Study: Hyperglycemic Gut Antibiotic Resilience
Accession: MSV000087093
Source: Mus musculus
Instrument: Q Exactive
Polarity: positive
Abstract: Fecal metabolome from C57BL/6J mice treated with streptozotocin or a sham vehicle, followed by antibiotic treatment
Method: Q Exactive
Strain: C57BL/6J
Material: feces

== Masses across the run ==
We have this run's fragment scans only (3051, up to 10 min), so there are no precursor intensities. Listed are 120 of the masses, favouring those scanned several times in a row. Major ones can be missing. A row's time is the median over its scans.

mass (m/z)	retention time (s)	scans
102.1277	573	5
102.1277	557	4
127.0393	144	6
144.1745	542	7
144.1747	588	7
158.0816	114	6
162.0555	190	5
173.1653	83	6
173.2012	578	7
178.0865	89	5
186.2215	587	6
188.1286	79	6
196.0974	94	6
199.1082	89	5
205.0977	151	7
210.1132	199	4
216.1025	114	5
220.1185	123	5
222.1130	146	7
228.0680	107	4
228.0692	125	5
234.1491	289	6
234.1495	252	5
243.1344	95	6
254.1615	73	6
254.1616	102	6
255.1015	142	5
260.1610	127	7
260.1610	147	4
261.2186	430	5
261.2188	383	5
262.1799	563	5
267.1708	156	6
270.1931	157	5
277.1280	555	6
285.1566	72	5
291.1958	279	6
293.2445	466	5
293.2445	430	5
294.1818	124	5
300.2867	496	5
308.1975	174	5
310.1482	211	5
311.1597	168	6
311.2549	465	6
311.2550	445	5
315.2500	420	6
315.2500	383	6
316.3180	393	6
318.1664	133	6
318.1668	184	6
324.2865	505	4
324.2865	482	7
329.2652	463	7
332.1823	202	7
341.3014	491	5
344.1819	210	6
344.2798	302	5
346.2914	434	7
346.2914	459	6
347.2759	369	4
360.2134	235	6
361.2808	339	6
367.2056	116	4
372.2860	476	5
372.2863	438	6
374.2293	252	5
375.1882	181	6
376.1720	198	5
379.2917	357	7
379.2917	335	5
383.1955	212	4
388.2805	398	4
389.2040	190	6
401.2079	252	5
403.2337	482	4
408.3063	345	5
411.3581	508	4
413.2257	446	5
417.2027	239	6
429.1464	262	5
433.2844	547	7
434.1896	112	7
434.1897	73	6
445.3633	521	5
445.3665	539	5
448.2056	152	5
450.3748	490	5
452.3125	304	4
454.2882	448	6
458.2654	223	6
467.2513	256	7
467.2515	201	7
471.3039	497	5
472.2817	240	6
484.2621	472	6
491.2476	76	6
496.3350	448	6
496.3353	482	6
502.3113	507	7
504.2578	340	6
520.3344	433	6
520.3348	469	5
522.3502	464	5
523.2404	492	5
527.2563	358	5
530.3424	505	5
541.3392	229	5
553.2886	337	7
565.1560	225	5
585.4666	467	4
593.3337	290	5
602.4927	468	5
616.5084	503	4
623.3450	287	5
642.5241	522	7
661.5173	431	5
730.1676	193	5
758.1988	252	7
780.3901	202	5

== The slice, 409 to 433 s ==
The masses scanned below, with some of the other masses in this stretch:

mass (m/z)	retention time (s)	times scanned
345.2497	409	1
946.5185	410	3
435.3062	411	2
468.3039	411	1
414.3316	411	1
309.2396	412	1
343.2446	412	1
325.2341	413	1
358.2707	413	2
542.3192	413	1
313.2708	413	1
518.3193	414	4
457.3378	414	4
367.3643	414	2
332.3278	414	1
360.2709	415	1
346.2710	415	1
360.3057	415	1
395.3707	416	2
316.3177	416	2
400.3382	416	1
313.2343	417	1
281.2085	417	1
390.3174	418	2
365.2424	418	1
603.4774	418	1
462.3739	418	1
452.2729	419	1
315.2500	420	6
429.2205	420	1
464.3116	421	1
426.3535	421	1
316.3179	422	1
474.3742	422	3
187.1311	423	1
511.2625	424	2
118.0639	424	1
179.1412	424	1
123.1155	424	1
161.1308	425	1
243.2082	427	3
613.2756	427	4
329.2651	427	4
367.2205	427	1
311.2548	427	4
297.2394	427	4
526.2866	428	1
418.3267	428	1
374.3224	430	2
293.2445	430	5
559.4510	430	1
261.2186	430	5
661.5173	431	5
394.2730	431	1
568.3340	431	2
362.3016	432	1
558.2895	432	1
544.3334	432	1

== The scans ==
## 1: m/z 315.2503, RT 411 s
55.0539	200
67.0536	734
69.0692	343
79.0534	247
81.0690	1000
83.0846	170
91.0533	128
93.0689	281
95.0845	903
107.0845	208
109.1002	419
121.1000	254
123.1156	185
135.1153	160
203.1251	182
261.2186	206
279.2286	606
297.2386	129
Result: Tentative composition C18H35O4+. This scan alone may not settle the call. (p = 0.83).
Peak assignments:
279.2286: C18H31O2+ (2 H2O lost)
261.2186: C18H29O+ (3 H2O lost)
135.1153: C10H15+
123.1156: C9H15+
121.1000: C9H13+
109.1002: C8H13+
107.0845: C8H11+
95.0845: C7H11+
93.0689: C7H9+
91.0533: C7H7+
83.0846: C6H11+
81.0690: C6H9+
79.0534: C6H7+
69.0692: C5H9+
67.0536: C5H7+
55.0539: C4H7+

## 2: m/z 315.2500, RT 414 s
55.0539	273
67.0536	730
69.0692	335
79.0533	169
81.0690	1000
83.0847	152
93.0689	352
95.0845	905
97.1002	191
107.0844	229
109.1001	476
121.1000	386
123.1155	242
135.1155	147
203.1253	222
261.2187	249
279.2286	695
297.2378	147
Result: Tentative composition C18H35O4+. This scan alone may not settle the call. (p = 0.75).
Peak assignments:
279.2286: C18H31O2+ (2 H2O lost)
261.2187: C18H29O+ (3 H2O lost)
203.1253: C10H19O4+
135.1155: C10H15+
123.1155: C9H15+
121.1000: C9H13+
109.1001: C8H13+
107.0844: C8H11+
97.1002: C7H13+
95.0845: C7H11+
93.0689: C7H9+
83.0847: C6H11+
81.0690: C6H9+
79.0533: C6H7+
69.0692: C5H9+
67.0536: C5H7+
55.0539: C4H7+

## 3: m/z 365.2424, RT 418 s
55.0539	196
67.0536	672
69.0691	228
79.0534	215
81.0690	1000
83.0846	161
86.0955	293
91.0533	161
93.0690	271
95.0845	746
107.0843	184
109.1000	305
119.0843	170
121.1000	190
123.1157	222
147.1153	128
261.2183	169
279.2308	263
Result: Fragments with one fitting formula: 86.0955 C5H12N+, 83.0846 C6H11+, 69.0691 C5H9+, 55.0539 C4H7+. Candidate ion formulas, none certain: C20H33N2O4+, score 0.47. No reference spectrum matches.

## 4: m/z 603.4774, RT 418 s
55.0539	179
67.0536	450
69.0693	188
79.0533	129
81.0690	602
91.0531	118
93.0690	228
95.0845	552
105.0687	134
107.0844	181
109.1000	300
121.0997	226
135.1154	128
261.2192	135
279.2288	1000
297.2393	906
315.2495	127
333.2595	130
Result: C34H67O8+; most likely C34H66O8 as [M+H]+. No structure assigned. (p = 0.92). Class: Fatty Acyls.
Peak assignments:
333.2595: C18H37O5+
315.2495: C18H35O4+
297.2393: C18H33O3+
279.2288: C18H31O2+
261.2192: C18H29O+
135.1154: C10H15+
121.0997: C9H13+
109.1000: C8H13+
107.0844: C8H11+
105.0687: C8H9+
95.0845: C7H11+
93.0690: C7H9+
91.0531: C7H7+
81.0690: C6H9+
79.0533: C6H7+
69.0693: C5H9+
67.0536: C5H7+
55.0539: C4H7+

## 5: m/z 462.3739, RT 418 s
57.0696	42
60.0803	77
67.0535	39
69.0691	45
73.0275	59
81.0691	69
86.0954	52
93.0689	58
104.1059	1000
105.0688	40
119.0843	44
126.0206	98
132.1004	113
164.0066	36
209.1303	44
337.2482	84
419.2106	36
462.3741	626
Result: Fragments with one fitting formula: 104.1059 C5H14NO+, 86.0954 C5H12N+, 73.0275 C3H5O2+, 60.0803 C3H10N+. Candidate ion formulas, none certain: C25H53NO4P+, score 0.11; C25H52NO6+, score 0.11. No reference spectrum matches.

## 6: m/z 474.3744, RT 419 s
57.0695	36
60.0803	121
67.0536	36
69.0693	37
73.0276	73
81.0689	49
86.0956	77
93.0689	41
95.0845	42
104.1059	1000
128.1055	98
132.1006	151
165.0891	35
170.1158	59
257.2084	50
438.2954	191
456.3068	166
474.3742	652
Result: Tentative composition C26H52NO6+. This scan alone may not settle the call. (p = 0.74).
Peak assignments:
474.3742: C26H52NO6+ precursor
257.2084: C15H29O3+
170.1158: C9H16NO2+
132.1006: C6H14NO2+
128.1055: C7H14NO+
104.1059: C5H14NO+
95.0845: C7H11+
93.0689: C7H9+
86.0956: C5H12N+
81.0689: C6H9+
73.0276: C3H5O2+
60.0803: C3H10N+

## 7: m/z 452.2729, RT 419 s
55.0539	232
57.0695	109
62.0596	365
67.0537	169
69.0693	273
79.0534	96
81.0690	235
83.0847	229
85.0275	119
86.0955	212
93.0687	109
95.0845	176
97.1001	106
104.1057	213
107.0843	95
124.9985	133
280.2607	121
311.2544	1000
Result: Ion formula C21H43NO7P+; adduct and structure open. (p = 0.97). Class: Glycerophospholipids. This scan alone may not settle the call.
Peak assignments:
311.2544: C19H35O3+
280.2607: C18H34NO+
124.9985: C2H6O4P+
107.0843: C8H11+
104.1057: C5H14NO+
97.1001: C7H13+
95.0845: C7H11+
93.0687: C7H9+
86.0955: C5H12N+
85.0275: C4H5O2+
83.0847: C6H11+
81.0690: C6H9+
79.0534: C6H7+
69.0693: C5H9+
67.0537: C5H7+
62.0596: C2H8NO+
57.0695: C4H9+
55.0539: C4H7+

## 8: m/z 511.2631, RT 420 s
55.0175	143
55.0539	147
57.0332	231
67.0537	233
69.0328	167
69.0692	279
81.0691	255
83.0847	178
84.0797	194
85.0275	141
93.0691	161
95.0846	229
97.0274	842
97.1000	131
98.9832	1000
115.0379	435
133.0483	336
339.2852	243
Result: Fragments with one fitting formula: 97.1000 C7H13+, 84.0797 C5H10N+, 83.0847 C6H11+, 69.0692 C5H9+, 57.0332 C3H5O+, 55.0539 C4H7+, 55.0175 C3H3O+. Formula: undetermined. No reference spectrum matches.

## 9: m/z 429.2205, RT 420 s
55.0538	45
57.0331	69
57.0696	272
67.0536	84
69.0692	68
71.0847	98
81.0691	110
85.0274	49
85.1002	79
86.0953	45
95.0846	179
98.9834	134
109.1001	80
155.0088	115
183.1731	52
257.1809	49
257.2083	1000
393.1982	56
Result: Tentatively the lipid LPG 12:0 (C18H37O9P, [M+H]+). (p = 0.63).
Peak assignments:
257.2083: C15H29O3+
183.1731: C12H23O+
155.0088: C3H8O5P+
109.1001: C8H13+
98.9834: H4O4P+
95.0846: C7H11+
85.1002: C6H13+
85.0274: C4H5O2+
81.0691: C6H9+
71.0847: C5H11+
69.0692: C5H9+
67.0536: C5H7+
57.0696: C4H9+
57.0331: C3H5O+
55.0538: C4H7+

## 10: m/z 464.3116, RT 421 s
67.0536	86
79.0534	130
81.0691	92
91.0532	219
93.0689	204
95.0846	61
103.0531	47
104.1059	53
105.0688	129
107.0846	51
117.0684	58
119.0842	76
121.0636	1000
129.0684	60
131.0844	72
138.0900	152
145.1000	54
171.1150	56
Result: Tentatively the lipid FA 22:6 amide of dopamine (C30H41NO3, [M+H]+). (p = 0.52).
Peak assignments:
171.1150: C13H15+
145.1000: C11H13+
138.0900: C8H12NO+
131.0844: C10H11+
129.0684: C10H9+
121.0636: C8H9O+
119.0842: C9H11+
117.0684: C9H9+
107.0846: C8H11+
105.0688: C8H9+
104.1059: C5H14NO+
103.0531: C8H7+
95.0846: C7H11+
93.0689: C7H9+
91.0532: C7H7+
81.0691: C6H9+
79.0534: C6H7+
67.0536: C5H7+

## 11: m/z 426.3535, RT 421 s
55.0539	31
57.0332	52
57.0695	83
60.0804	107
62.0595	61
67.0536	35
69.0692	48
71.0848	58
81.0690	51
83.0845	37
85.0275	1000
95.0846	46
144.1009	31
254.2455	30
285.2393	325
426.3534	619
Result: Ion formula C25H48NO4+; adduct and structure open. This scan alone may not settle the call. (p = 0.90).
Peak assignments:
426.3534: C25H48NO4+ precursor
285.2393: C17H33O3+
95.0846: C7H11+
85.0275: C4H5O2+
81.0690: C6H9+
71.0848: C5H11+
69.0692: C5H9+
62.0595: C2H8NO+
60.0804: C3H10N+
57.0695: C4H9+
57.0332: C3H5O+

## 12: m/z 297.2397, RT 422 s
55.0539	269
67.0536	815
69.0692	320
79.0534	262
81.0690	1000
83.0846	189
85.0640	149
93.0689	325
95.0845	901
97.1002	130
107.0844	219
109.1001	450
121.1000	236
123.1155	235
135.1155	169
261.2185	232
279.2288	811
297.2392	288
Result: Tentative composition C18H33O3+. This ion alone may not settle the call. (p = 0.62).
Peak assignments:
297.2392: C18H33O3+ precursor
279.2288: C18H31O2+ (H2O lost)
261.2185: C18H29O+ (2 H2O lost)
135.1155: C10H15+
123.1155: C9H15+
121.1000: C9H13+
109.1001: C8H13+
107.0844: C8H11+
97.1002: C7H13+
95.0845: C7H11+
93.0689: C7H9+
85.0640: C5H9O+
83.0846: C6H11+
81.0690: C6H9+
79.0534: C6H7+
69.0692: C5H9+
67.0536: C5H7+
55.0539: C4H7+

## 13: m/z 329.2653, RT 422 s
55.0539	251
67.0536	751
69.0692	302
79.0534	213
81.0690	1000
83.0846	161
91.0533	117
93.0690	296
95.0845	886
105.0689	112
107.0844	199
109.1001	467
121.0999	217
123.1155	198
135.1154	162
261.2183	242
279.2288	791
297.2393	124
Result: Ion formula C19H37O4+; adduct and structure open. This ion alone may not settle the call. (p = 0.93).
Peak assignments:
297.2393: C18H33O3+ (CH4O lost)
279.2288: C18H31O2+
261.2183: C18H29O+
135.1154: C10H15+
123.1155: C9H15+
121.0999: C9H13+
109.1001: C8H13+
107.0844: C8H11+
105.0689: C8H9+
95.0845: C7H11+
93.0690: C7H9+
91.0533: C7H7+
83.0846: C6H11+
81.0690: C6H9+
79.0534: C6H7+
69.0692: C5H9+
67.0536: C5H7+
55.0539: C4H7+

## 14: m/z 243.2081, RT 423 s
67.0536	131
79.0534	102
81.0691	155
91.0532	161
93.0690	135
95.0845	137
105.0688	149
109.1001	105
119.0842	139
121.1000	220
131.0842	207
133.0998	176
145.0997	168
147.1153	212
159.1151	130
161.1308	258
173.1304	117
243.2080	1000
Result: Tentative composition C18H27+. This scan alone may not settle the call. (p = 0.79).
Peak assignments:
243.2080: C18H27+ precursor
173.1304: C13H17+ (C5H10 lost)
161.1308: C12H17+ (C6H10 lost)
159.1151: C12H15+ (C6H12 lost)
147.1153: C11H15+ (C7H12 lost)
145.0997: C11H13+ (C7H14 lost)
133.0998: C10H13+
131.0842: C10H11+
121.1000: C9H13+
119.0842: C9H11+
109.1001: C8H13+
105.0688: C8H9+
95.0845: C7H11+
93.0690: C7H9+
91.0532: C7H7+
81.0691: C6H9+
79.0534: C6H7+
67.0536: C5H7+

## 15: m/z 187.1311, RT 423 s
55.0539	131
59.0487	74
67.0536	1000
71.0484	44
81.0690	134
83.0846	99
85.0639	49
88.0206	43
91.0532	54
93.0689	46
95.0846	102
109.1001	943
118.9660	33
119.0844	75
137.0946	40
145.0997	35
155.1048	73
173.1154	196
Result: C10H19O3+; most likely C10H18O3 as [M+H]+. No structure assigned. This scan alone may not settle the call. (p = 0.82).
Structure candidates for C10H18O3 [M+H]+, most likely first:
Methyl 9-oxononanoate, COC(=O)CCCCCCCC=O 0.27
not listed 0.73
Peak assignments:
173.1154: C9H17O3+ (CH2 lost)
155.1048: C9H15O2+ (CH4O lost)
137.0946: C9H13O+
119.0844: C9H11+
109.1001: C8H13+ (C2H6O3 lost)
95.0846: C7H11+ (C3H8O3 lost)
93.0689: C7H9+
91.0532: C7H7+
85.0639: C5H9O+
83.0846: C6H11+
81.0690: C6H9+
71.0484: C4H7O+
67.0536: C5H7+
59.0487: C3H7O+
55.0539: C4H7+

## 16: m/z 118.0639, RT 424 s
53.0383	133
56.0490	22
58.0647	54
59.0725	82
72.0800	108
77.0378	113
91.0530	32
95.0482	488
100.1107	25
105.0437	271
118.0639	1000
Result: Ion formula C8H8N+; adduct and structure open. This scan alone may not settle the call.

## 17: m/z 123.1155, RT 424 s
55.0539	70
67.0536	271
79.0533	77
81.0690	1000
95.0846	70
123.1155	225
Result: Tentative composition C9H15+. This scan alone may not settle the call. (p = 0.88).
Peak assignments:
123.1155: C9H15+ precursor
95.0846: C7H11+ (C2H4 lost)
81.0690: C6H9+ (C3H6 lost)
79.0533: C6H7+ (C3H8 lost)
67.0536: C5H7+ (C4H8 lost)
55.0539: C4H7+ (C5H8 lost)

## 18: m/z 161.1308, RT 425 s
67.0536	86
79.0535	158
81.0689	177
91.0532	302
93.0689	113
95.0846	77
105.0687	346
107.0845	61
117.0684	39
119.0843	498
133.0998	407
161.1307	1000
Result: Ion formula C12H17+; adduct and structure open. (p = 0.99).
Peak assignments:
161.1307: C12H17+ precursor
133.0998: C10H13+ (C2H4 lost)
119.0843: C9H11+ (C3H6 lost)
117.0684: C9H9+ (C3H8 lost)
107.0845: C8H11+ (C4H6 lost)
105.0687: C8H9+ (C4H8 lost)
95.0846: C7H11+ (C5H6 lost)
93.0689: C7H9+ (C5H8 lost)
91.0532: C7H7+ (C5H10 lost)
81.0689: C6H9+ (C6H8 lost)
79.0535: C6H7+ (C6H10 lost)
67.0536: C5H7+ (C7H10 lost)

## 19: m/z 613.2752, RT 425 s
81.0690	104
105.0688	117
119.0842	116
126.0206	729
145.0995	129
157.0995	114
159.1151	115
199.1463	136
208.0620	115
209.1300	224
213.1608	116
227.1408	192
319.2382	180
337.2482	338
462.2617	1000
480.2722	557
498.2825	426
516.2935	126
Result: [M+NH4]+ of C26H45NO10S2; a weak lead is 3-Sulfocholyltaurine, CC(CCC(=O)NCCS(=O)(=O)O)C1CCC2C3C(O)CC4CC(OS(=O)(=O)O)CCC4(C)C3CC(O)C12C or something close to it. (p = 0.52). Class: Steroids and steroid derivatives.
Structure candidates for C26H45NO10S2 [M+NH4]+, most likely first:
3-Sulfocholyltaurine, CC(CCC(=O)NCCS(=O)(=O)O)C1CCC2C3C(O)CC4CC(OS(=O)(=O)O)CCC4(C)C3CC(O)C12C 0.26
CC(CCC(=O)NCCS(=O)(=O)O)C1CCC2C3C(OS(=O)(=O)O)CC4CC(O)CCC4(C)C3CC(O)C12C 0.16
not listed 0.58
Peak assignments:
213.1608: C11H21N2O2+
159.1151: C12H15+
157.0995: C12H13+
145.0995: C11H13+
126.0206: C2H8NO3S+
119.0842: C9H11+
105.0688: C8H9+
81.0690: C6H9+

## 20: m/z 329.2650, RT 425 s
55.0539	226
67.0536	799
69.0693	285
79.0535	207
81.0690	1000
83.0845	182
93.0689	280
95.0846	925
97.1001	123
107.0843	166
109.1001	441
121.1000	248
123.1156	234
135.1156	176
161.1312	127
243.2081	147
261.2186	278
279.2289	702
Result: Tentative composition C19H37O4+. This ion alone may not settle the call. (p = 0.87).
Peak assignments:
279.2289: C18H31O2+
261.2186: C18H29O+
243.2081: C18H27+
161.1312: C12H17+
135.1156: C10H15+
123.1156: C9H15+
121.1000: C9H13+
109.1001: C8H13+
107.0843: C8H11+
97.1001: C7H13+
95.0846: C7H11+
93.0689: C7H9+
83.0845: C6H11+
81.0690: C6H9+
79.0535: C6H7+
69.0693: C5H9+
67.0536: C5H7+
55.0539: C4H7+

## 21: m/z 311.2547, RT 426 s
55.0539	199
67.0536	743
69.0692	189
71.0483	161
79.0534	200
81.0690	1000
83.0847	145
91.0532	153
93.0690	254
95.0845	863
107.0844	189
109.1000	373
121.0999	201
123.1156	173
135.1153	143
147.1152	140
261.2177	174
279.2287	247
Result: Tentative composition C19H35O3+. This scan alone may not settle the call. (p = 0.70).
Peak assignments:
279.2287: C18H31O2+ (CH4O lost)
147.1152: C11H15+
135.1153: C10H15+
123.1156: C9H15+
121.0999: C9H13+
109.1000: C8H13+
107.0844: C8H11+
95.0845: C7H11+
93.0690: C7H9+
91.0532: C7H7+
83.0847: C6H11+
81.0690: C6H9+
79.0534: C6H7+
71.0483: C4H7O+
69.0692: C5H9+
67.0536: C5H7+
55.0539: C4H7+

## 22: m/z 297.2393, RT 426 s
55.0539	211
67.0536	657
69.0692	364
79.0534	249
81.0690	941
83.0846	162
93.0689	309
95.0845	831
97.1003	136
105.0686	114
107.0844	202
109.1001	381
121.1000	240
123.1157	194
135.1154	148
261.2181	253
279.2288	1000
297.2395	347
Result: Tentative composition C18H33O3+. This ion alone may not settle the call. (p = 0.86).
Peak assignments:
297.2395: C18H33O3+ precursor
279.2288: C18H31O2+ (H2O lost)
261.2181: C18H29O+ (2 H2O lost)
135.1154: C10H15+
123.1157: C9H15+
121.1000: C9H13+
109.1001: C8H13+
107.0844: C8H11+
105.0686: C8H9+
97.1003: C7H13+
95.0845: C7H11+
93.0689: C7H9+
83.0846: C6H11+
81.0690: C6H9+
79.0534: C6H7+
69.0692: C5H9+
67.0536: C5H7+
55.0539: C4H7+

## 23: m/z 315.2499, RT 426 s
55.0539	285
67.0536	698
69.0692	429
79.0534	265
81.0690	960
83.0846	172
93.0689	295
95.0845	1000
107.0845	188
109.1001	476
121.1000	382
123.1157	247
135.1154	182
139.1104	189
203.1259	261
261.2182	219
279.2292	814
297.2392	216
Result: Tentative composition C18H35O4+. This scan alone may not settle the call. (p = 0.77).
Peak assignments:
297.2392: C18H33O3+ (H2O lost)
279.2292: C18H31O2+ (2 H2O lost)
261.2182: C18H29O+ (3 H2O lost)
203.1259: C10H19O4+
139.1104: C9H15O+
135.1154: C10H15+
123.1157: C9H15+
121.1000: C9H13+
109.1001: C8H13+
107.0845: C8H11+
95.0845: C7H11+
93.0689: C7H9+
83.0846: C6H11+
81.0690: C6H9+
79.0534: C6H7+
69.0692: C5H9+
67.0536: C5H7+
55.0539: C4H7+

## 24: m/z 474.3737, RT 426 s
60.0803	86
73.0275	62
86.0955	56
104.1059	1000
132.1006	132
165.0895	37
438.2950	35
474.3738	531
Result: Tentative composition C26H52NO6+. This scan alone may not settle the call. (p = 0.68).
Peak assignments:
474.3738: C26H52NO6+ precursor
132.1006: C6H14NO2+
104.1059: C5H14NO+
86.0955: C5H12N+
73.0275: C3H5O2+
60.0803: C3H10N+

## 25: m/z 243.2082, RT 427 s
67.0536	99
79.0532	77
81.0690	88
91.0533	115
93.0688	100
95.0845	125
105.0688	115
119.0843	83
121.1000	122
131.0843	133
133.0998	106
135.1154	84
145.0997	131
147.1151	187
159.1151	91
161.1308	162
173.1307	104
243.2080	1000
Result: Ion formula C18H27+; adduct and structure open. (p = 1.00).
Peak assignments:
243.2080: C18H27+ precursor
173.1307: C13H17+ (C5H10 lost)
161.1308: C12H17+ (C6H10 lost)
159.1151: C12H15+ (C6H12 lost)
147.1151: C11H15+ (C7H12 lost)
145.0997: C11H13+ (C7H14 lost)
135.1154: C10H15+
133.0998: C10H13+
131.0843: C10H11+
121.1000: C9H13+
119.0843: C9H11+
105.0688: C8H9+
95.0845: C7H11+
93.0688: C7H9+
91.0533: C7H7+
81.0690: C6H9+
79.0532: C6H7+
67.0536: C5H7+

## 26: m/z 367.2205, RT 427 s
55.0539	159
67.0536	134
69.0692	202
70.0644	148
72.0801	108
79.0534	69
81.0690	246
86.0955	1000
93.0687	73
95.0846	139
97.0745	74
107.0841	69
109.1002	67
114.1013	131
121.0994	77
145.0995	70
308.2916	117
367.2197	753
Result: Fragments with one fitting formula: 86.0955 C5H12N+, 72.0801 C4H10N+, 70.0644 C4H8N+, 69.0692 C5H9+, 55.0539 C4H7+. Formula: undetermined. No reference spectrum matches.

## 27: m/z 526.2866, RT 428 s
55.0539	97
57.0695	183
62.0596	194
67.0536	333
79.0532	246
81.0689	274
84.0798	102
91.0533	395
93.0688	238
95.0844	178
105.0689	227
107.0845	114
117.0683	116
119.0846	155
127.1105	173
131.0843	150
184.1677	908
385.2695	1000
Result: Ion formula C27H45NO7P+; adduct and structure open. (p = 1.00). Class: Glycerophospholipids.
Peak assignments:
184.1677: C11H22NO+
131.0843: C10H11+
127.1105: C8H15O+
119.0846: C9H11+
117.0683: C9H9+
107.0845: C8H11+
105.0689: C8H9+
95.0844: C7H11+
93.0688: C7H9+
91.0533: C7H7+
84.0798: C5H10N+
81.0689: C6H9+
79.0532: C6H7+
67.0536: C5H7+
62.0596: C2H8NO+
57.0695: C4H9+
55.0539: C4H7+

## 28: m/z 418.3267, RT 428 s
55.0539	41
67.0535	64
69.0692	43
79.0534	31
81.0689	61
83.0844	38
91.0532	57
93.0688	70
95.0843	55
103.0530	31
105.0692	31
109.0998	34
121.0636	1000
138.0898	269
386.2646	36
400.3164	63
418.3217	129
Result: Tentative composition C26H44NO3+. This scan alone may not settle the call. (p = 0.70).
Peak assignments:
400.3164: C26H42NO2+ (H2O lost)
138.0898: C8H12NO+
121.0636: C8H9O+
95.0843: C7H11+
93.0688: C7H9+
91.0532: C7H7+
81.0689: C6H9+
69.0692: C5H9+
67.0535: C5H7+
55.0539: C4H7+

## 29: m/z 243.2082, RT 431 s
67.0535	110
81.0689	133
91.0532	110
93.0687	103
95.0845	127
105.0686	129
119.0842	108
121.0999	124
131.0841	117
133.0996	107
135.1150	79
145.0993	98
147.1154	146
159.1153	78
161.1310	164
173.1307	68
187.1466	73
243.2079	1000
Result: Ion formula C18H27+; adduct and structure open. (p = 1.00).
Peak assignments:
243.2079: C18H27+ precursor
187.1466: C14H19+ (C4H8 lost)
173.1307: C13H17+ (C5H10 lost)
161.1310: C12H17+ (C6H10 lost)
159.1153: C12H15+ (C6H12 lost)
147.1154: C11H15+ (C7H12 lost)
145.0993: C11H13+ (C7H14 lost)
135.1150: C10H15+
133.0996: C10H13+
131.0841: C10H11+
121.0999: C9H13+
119.0842: C9H11+
105.0686: C8H9+
95.0845: C7H11+
93.0687: C7H9+
91.0532: C7H7+
81.0689: C6H9+
67.0535: C5H7+

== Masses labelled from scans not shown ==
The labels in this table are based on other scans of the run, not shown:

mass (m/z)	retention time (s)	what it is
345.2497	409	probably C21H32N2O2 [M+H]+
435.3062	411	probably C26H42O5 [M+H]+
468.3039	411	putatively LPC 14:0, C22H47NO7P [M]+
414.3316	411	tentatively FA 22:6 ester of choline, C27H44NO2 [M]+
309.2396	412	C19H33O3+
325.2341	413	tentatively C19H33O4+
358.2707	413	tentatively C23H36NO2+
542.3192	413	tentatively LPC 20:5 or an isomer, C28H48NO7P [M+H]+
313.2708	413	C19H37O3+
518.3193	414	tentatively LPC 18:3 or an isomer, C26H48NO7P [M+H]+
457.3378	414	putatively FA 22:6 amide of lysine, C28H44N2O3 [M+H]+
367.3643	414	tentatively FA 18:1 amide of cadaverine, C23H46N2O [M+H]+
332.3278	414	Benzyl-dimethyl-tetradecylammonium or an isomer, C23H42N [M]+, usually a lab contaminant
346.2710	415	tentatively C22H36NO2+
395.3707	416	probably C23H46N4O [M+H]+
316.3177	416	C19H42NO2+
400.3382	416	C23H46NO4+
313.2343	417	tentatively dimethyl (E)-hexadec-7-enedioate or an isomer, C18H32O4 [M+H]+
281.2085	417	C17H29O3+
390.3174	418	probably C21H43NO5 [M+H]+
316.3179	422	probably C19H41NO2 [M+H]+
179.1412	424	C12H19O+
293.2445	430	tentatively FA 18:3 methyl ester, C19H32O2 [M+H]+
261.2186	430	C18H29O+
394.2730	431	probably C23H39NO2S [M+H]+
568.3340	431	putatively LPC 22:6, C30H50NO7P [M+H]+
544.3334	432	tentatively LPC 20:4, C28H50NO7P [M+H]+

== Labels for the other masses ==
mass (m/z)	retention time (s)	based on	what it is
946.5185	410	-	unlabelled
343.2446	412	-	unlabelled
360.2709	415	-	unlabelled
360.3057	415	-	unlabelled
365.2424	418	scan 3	unlabelled
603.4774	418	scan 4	probably C34H66O8 [M+H]+
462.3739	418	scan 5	unlabelled
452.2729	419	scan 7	probably C21H43NO7P+
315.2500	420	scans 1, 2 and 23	tentatively C18H35O4+
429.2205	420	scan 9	tentatively LPG 12:0, C18H37O9P [M+H]+
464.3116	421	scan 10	tentatively FA 22:6 amide of dopamine, C30H41NO3 [M+H]+
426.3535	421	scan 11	probably C25H48NO4+
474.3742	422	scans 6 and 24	tentatively C26H52NO6+
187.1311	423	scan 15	probably C10H18O3 [M+H]+
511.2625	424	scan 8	unlabelled
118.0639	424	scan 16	probably C8H8N+
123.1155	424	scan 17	tentatively C9H15+
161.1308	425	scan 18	C12H17+
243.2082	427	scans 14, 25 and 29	tentatively C18H27+
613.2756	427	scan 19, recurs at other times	tentatively 3-Sulfocholyltaurine or an isomer, C26H45NO10S2 [M+NH4]+ (perhaps background, or a peak's tail)
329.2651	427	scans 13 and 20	probably C19H37O4+
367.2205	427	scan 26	unlabelled
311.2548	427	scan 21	tentatively C19H35O3+
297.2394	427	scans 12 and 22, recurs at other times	tentatively C18H33O3+ (perhaps background, or a peak's tail)
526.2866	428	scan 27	C27H45NO7P+
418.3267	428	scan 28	tentatively C26H44NO3+
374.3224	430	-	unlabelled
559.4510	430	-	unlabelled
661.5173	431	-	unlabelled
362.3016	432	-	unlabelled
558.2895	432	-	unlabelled